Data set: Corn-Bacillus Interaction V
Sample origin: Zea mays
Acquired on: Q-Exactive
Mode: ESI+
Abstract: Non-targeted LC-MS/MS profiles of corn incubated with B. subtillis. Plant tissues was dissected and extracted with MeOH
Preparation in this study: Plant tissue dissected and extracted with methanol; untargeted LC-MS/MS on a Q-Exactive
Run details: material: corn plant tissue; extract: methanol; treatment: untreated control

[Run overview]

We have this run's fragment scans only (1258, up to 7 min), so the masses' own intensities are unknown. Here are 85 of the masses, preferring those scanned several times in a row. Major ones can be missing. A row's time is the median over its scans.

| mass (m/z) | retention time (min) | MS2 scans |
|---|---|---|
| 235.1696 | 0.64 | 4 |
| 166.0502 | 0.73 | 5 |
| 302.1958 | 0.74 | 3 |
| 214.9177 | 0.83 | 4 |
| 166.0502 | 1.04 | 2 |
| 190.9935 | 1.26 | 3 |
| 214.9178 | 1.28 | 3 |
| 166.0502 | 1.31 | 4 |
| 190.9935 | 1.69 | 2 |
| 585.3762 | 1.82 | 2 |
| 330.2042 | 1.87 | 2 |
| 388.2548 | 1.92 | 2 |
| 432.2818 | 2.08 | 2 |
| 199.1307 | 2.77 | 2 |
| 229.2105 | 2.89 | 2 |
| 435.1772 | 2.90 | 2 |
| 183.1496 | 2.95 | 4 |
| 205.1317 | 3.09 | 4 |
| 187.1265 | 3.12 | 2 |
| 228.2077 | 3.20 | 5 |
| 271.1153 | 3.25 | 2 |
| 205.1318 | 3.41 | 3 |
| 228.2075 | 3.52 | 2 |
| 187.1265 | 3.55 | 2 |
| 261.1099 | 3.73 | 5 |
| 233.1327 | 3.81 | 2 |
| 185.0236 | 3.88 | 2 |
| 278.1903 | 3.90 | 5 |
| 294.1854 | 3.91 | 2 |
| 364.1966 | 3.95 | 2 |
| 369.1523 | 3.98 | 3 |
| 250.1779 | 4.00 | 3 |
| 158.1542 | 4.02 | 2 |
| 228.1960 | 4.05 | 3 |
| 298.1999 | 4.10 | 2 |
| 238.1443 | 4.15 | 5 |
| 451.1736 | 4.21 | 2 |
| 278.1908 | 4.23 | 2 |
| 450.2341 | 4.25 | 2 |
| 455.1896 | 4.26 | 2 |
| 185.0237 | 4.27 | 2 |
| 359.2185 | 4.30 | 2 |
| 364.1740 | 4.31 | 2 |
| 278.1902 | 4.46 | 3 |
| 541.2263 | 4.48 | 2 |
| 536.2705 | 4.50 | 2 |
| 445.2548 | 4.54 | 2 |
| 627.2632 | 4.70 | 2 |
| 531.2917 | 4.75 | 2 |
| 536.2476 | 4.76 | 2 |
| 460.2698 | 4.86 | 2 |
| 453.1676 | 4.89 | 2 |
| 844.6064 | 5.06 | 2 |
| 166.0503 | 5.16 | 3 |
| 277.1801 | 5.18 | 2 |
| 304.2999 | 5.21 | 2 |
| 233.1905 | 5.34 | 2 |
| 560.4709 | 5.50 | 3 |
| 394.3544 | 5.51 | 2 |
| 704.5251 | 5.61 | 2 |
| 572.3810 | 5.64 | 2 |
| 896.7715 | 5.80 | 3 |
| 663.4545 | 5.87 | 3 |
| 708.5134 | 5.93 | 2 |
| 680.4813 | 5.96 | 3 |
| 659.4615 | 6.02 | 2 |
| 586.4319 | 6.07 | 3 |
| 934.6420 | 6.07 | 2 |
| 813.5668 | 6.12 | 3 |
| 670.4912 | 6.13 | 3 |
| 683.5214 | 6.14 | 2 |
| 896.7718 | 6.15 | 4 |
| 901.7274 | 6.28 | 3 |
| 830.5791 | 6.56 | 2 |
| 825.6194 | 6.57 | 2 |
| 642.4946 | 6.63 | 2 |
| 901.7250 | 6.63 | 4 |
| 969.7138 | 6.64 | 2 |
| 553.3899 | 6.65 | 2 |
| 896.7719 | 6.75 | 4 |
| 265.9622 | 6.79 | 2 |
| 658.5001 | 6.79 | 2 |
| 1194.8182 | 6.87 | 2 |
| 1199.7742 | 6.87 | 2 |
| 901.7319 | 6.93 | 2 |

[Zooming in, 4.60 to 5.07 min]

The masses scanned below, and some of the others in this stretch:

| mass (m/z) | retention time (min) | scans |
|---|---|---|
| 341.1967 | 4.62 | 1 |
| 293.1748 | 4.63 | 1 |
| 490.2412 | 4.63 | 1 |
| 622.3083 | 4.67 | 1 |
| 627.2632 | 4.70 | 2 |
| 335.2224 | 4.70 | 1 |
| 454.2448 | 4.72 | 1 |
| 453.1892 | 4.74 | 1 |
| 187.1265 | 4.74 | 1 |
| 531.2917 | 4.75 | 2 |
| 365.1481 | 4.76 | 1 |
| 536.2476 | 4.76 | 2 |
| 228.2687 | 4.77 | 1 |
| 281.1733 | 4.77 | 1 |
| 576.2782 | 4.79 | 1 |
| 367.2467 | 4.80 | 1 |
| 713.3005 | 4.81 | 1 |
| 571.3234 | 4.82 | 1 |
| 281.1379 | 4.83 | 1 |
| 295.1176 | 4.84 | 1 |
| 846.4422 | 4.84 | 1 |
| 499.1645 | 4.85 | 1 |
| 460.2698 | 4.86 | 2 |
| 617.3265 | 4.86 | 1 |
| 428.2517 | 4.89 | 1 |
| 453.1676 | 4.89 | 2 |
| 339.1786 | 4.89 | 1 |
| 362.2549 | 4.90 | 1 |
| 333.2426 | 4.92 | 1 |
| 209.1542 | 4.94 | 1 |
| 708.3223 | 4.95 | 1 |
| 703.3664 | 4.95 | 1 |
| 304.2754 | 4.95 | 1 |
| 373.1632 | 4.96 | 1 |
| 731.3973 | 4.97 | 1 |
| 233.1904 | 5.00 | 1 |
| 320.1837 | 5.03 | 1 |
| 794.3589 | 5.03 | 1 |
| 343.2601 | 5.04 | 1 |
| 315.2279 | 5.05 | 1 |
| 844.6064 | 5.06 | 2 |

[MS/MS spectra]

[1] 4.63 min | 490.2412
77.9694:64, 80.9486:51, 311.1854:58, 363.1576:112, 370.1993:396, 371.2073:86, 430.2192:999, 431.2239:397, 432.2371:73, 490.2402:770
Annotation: Mass differences fit C2H4O2 to 430.2192. Ion C24H37NNaO8+, likely [M+Na]+ of C24H37NO8; structure open.

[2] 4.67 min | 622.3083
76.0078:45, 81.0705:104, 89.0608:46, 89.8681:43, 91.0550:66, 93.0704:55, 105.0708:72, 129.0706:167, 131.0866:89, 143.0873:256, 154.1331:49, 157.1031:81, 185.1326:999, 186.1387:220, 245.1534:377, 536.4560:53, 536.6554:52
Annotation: Best ion formula, uncertain: C28H48NO14+. Class: Prenol lipids.
Structure candidates for C28H44O14 [M+NH4]+, most likely first: 0.07 C=C(C(=O)OC)C1CCC2(C)C(OC3OC(CO)C(O)C(O)C3O)CCC(=C)C2C1OC1OC(CO)C(O)C(O)C1O (in silico) | 0.03 C=C(C(=O)OC)C1CCC2(C)C(OC3OC(CO)C(OC4OC(CO)C(O)C(O)C4O)C(O)C3O)CCC(=C)C2C1O (in silico) | 0.90 other

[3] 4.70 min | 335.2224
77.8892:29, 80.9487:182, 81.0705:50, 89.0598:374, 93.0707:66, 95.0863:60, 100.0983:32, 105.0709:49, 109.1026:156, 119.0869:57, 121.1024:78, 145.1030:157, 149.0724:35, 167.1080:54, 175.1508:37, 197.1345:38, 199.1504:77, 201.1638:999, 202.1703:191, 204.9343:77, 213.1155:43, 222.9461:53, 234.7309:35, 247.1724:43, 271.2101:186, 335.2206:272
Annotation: Ion C20H31O4+, likely [M+H]+ of C20H30O4; structure open. This scan alone may not settle the call.
Structure candidates for C20H30O4 [M+H]+, most likely first: 0.21 C=CC1(C)CC(O)C2(CCC3C(C)(C(=O)O)CCCC3(C)C2=O)C1 | 0.09 CC1(C(=O)O)CCCC2(C)C3CCC4CC3(CCC12)CC4C(=O)O | 0.05 Agathic acid, C=C1CCC2C(C)(C(=O)O)CCCC2(C)C1CCC(C)=CC(=O)O | 0.04 CC12CCC3C4(C)CCCC(C)(C(=O)O)C4CCC3(C1)C(O)C2=O | 0.03 CC1C(=O)C23CCC4C(C)(C(=O)O)CCCC4(C)C2(O)CCC1C3 | 0.58 other

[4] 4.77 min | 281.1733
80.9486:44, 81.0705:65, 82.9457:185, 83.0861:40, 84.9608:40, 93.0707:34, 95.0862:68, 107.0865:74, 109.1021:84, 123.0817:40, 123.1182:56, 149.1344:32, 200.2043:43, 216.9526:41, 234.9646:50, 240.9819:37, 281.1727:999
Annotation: By mass alone: 109.1021 C8H13+, 95.0862 C7H11+, 83.0861 C6H11+, 81.0705 C6H9+. Formula: undetermined. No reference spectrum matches.

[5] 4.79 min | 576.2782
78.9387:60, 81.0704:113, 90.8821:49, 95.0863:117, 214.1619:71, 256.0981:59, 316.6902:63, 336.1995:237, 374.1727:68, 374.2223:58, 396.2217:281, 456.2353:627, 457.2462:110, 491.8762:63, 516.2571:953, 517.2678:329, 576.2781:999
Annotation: Mass differences fit C2H4O2 to 516.2571. By mass alone: 95.0863 C7H11+, 81.0704 C6H9+. Formula: undetermined. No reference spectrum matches.

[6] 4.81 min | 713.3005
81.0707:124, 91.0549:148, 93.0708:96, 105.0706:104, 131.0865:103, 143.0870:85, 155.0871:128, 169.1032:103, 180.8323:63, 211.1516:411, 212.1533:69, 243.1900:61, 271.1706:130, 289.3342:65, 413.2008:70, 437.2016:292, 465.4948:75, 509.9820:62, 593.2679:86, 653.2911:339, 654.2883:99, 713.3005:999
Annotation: By mass alone: 131.0865 C10H11+, 105.0706 C8H9+, 93.0708 C7H9+, 91.0549 C7H7+, 81.0707 C6H9+. Formula: undetermined. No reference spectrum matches.

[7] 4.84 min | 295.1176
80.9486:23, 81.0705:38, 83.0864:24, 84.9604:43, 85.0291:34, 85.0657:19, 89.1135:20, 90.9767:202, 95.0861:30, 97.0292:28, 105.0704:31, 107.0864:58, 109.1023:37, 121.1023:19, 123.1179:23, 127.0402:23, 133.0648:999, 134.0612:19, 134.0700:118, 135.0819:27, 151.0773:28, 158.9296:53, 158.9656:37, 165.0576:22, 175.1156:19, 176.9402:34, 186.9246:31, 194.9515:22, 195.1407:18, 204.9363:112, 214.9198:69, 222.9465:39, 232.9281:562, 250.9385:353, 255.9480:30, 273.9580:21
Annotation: Mass differences fit C6H10O5 to 133.0648. By mass alone: 107.0864 C8H11+. Formula: undetermined. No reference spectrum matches.

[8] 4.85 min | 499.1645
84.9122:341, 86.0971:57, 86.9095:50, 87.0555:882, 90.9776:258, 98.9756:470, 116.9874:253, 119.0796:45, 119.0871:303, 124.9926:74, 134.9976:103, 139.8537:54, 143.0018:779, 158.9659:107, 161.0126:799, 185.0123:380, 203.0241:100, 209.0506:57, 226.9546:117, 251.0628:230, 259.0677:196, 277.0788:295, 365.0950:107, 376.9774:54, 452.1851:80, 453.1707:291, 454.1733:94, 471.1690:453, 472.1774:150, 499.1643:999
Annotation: Mass differences fit CO to 471.1690. By mass alone: 87.0555 C3H7N2O+, 86.0971 C5H12N+. Formula: undetermined. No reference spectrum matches.

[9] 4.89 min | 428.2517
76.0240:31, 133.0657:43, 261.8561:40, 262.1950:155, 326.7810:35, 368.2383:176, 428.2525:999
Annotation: Best ion formula, uncertain: C22H35N3NaO4+. This scan alone may not settle the call.

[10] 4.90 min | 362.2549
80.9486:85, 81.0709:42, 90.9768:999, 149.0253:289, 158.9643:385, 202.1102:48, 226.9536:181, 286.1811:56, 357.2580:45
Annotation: Best ion formula, uncertain: C18H36NO6+. The call may need more than this one scan. Some main peaks are unassigned, so the spectrum may be mixed.

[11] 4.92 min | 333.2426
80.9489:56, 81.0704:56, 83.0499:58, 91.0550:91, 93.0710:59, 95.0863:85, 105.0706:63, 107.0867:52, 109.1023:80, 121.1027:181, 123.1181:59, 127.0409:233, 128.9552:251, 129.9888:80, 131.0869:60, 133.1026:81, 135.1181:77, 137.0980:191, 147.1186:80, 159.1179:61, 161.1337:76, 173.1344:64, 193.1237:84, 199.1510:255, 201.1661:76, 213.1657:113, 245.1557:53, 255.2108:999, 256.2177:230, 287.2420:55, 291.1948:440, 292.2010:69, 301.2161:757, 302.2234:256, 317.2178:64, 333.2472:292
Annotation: Mass differences fit CH4O to 301.2161, C3H6 to 291.1948. Ion formula C21H33O3+; adduct and structure open. This scan alone may not settle the call.

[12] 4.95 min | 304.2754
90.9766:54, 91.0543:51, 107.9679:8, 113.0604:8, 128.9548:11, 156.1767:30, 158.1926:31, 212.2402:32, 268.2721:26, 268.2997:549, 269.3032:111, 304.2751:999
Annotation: Mass differences fit HCl to 268.2997. By mass alone: 91.0543 C7H7+. Formula: undetermined. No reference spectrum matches.

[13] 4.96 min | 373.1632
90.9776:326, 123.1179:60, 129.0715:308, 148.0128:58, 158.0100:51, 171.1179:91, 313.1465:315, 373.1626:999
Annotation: Ion C19H26NaO6+, likely [M+Na]+ of C19H26O6; structure open.

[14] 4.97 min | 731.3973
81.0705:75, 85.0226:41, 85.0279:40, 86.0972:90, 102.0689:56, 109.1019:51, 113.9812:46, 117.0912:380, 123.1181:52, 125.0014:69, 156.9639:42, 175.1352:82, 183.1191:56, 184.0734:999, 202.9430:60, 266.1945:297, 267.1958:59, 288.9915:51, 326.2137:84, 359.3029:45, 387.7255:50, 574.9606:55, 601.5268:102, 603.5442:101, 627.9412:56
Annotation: By mass alone: 109.1019 C8H13+, 86.0972 C5H12N+, 81.0705 C6H9+. Formula: undetermined. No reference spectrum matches.

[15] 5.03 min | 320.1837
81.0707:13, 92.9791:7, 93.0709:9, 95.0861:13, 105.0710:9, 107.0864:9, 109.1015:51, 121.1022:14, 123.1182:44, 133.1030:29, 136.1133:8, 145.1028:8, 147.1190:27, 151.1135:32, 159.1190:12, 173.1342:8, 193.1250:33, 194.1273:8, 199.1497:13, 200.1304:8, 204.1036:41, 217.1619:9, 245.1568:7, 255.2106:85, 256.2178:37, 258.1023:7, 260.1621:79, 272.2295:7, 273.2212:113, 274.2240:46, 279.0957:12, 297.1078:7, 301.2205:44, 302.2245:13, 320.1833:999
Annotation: Mass differences fit C2H4O2 to 260.1621. Best ion formula, uncertain: C16H27NNaO4+. This scan alone may not settle the call.

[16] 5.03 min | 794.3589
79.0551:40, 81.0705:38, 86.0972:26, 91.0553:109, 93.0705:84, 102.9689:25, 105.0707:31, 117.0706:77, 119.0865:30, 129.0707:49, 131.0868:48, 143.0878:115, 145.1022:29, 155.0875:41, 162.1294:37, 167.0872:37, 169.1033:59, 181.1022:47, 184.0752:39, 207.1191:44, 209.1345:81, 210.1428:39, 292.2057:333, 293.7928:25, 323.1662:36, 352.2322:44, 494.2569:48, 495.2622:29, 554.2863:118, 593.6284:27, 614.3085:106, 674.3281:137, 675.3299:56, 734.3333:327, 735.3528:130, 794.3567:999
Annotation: By mass alone: 129.0707 C10H9+, 117.0706 C9H9+, 93.0705 C7H9+, 91.0553 C7H7+, 79.0551 C6H7+. Formula: undetermined. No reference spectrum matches.

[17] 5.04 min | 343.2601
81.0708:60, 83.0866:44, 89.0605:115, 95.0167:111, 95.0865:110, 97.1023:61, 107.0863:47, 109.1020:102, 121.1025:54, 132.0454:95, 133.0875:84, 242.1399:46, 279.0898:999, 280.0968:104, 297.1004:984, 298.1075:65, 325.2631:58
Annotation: Best ion formula, uncertain: C18H35N2O4+. This ion alone may not settle the call. Some main peaks are unassigned, so the spectrum may be mixed.

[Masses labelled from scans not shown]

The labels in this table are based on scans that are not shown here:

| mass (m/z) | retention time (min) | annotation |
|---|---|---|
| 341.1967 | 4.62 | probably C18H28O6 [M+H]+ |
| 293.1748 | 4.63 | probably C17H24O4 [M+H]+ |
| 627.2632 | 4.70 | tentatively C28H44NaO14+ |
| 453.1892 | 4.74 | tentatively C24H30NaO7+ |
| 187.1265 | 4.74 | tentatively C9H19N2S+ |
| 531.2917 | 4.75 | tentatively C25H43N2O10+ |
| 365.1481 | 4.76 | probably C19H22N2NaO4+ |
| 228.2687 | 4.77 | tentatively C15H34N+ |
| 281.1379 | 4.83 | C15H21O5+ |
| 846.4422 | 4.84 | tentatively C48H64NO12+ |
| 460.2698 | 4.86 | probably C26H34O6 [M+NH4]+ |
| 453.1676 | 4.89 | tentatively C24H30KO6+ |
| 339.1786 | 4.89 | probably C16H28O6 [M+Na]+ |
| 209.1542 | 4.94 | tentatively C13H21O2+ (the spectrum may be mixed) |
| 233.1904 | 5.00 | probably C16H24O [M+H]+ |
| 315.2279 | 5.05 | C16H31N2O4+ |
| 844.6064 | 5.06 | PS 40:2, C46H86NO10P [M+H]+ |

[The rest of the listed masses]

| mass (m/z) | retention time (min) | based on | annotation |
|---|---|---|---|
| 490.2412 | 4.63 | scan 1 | probably C24H37NO8 [M+Na]+ |
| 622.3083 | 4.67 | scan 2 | tentatively C28H48NO14+ |
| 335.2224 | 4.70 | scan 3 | probably C20H30O4 [M+H]+ |
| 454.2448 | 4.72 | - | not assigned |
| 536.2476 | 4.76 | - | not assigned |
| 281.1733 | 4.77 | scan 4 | not assigned |
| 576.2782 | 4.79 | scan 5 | not assigned |
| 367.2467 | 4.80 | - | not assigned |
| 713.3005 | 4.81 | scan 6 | not assigned |
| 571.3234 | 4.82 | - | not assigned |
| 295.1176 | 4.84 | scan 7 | not assigned |
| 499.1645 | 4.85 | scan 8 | not assigned |
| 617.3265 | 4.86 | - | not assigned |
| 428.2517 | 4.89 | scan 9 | tentatively C22H35N3NaO4+ |
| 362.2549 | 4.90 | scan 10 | tentatively C18H36NO6+ (the spectrum may be mixed) |
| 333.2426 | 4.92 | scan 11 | probably C21H33O3+ |
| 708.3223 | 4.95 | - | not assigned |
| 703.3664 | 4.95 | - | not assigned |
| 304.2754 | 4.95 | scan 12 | not assigned |
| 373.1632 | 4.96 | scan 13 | probably C19H26O6 [M+Na]+ |
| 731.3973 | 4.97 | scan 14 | not assigned |
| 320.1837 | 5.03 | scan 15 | tentatively C16H27NNaO4+ |
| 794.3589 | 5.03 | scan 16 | not assigned |
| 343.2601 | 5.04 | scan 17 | tentatively C18H35N2O4+ (the spectrum may be mixed) |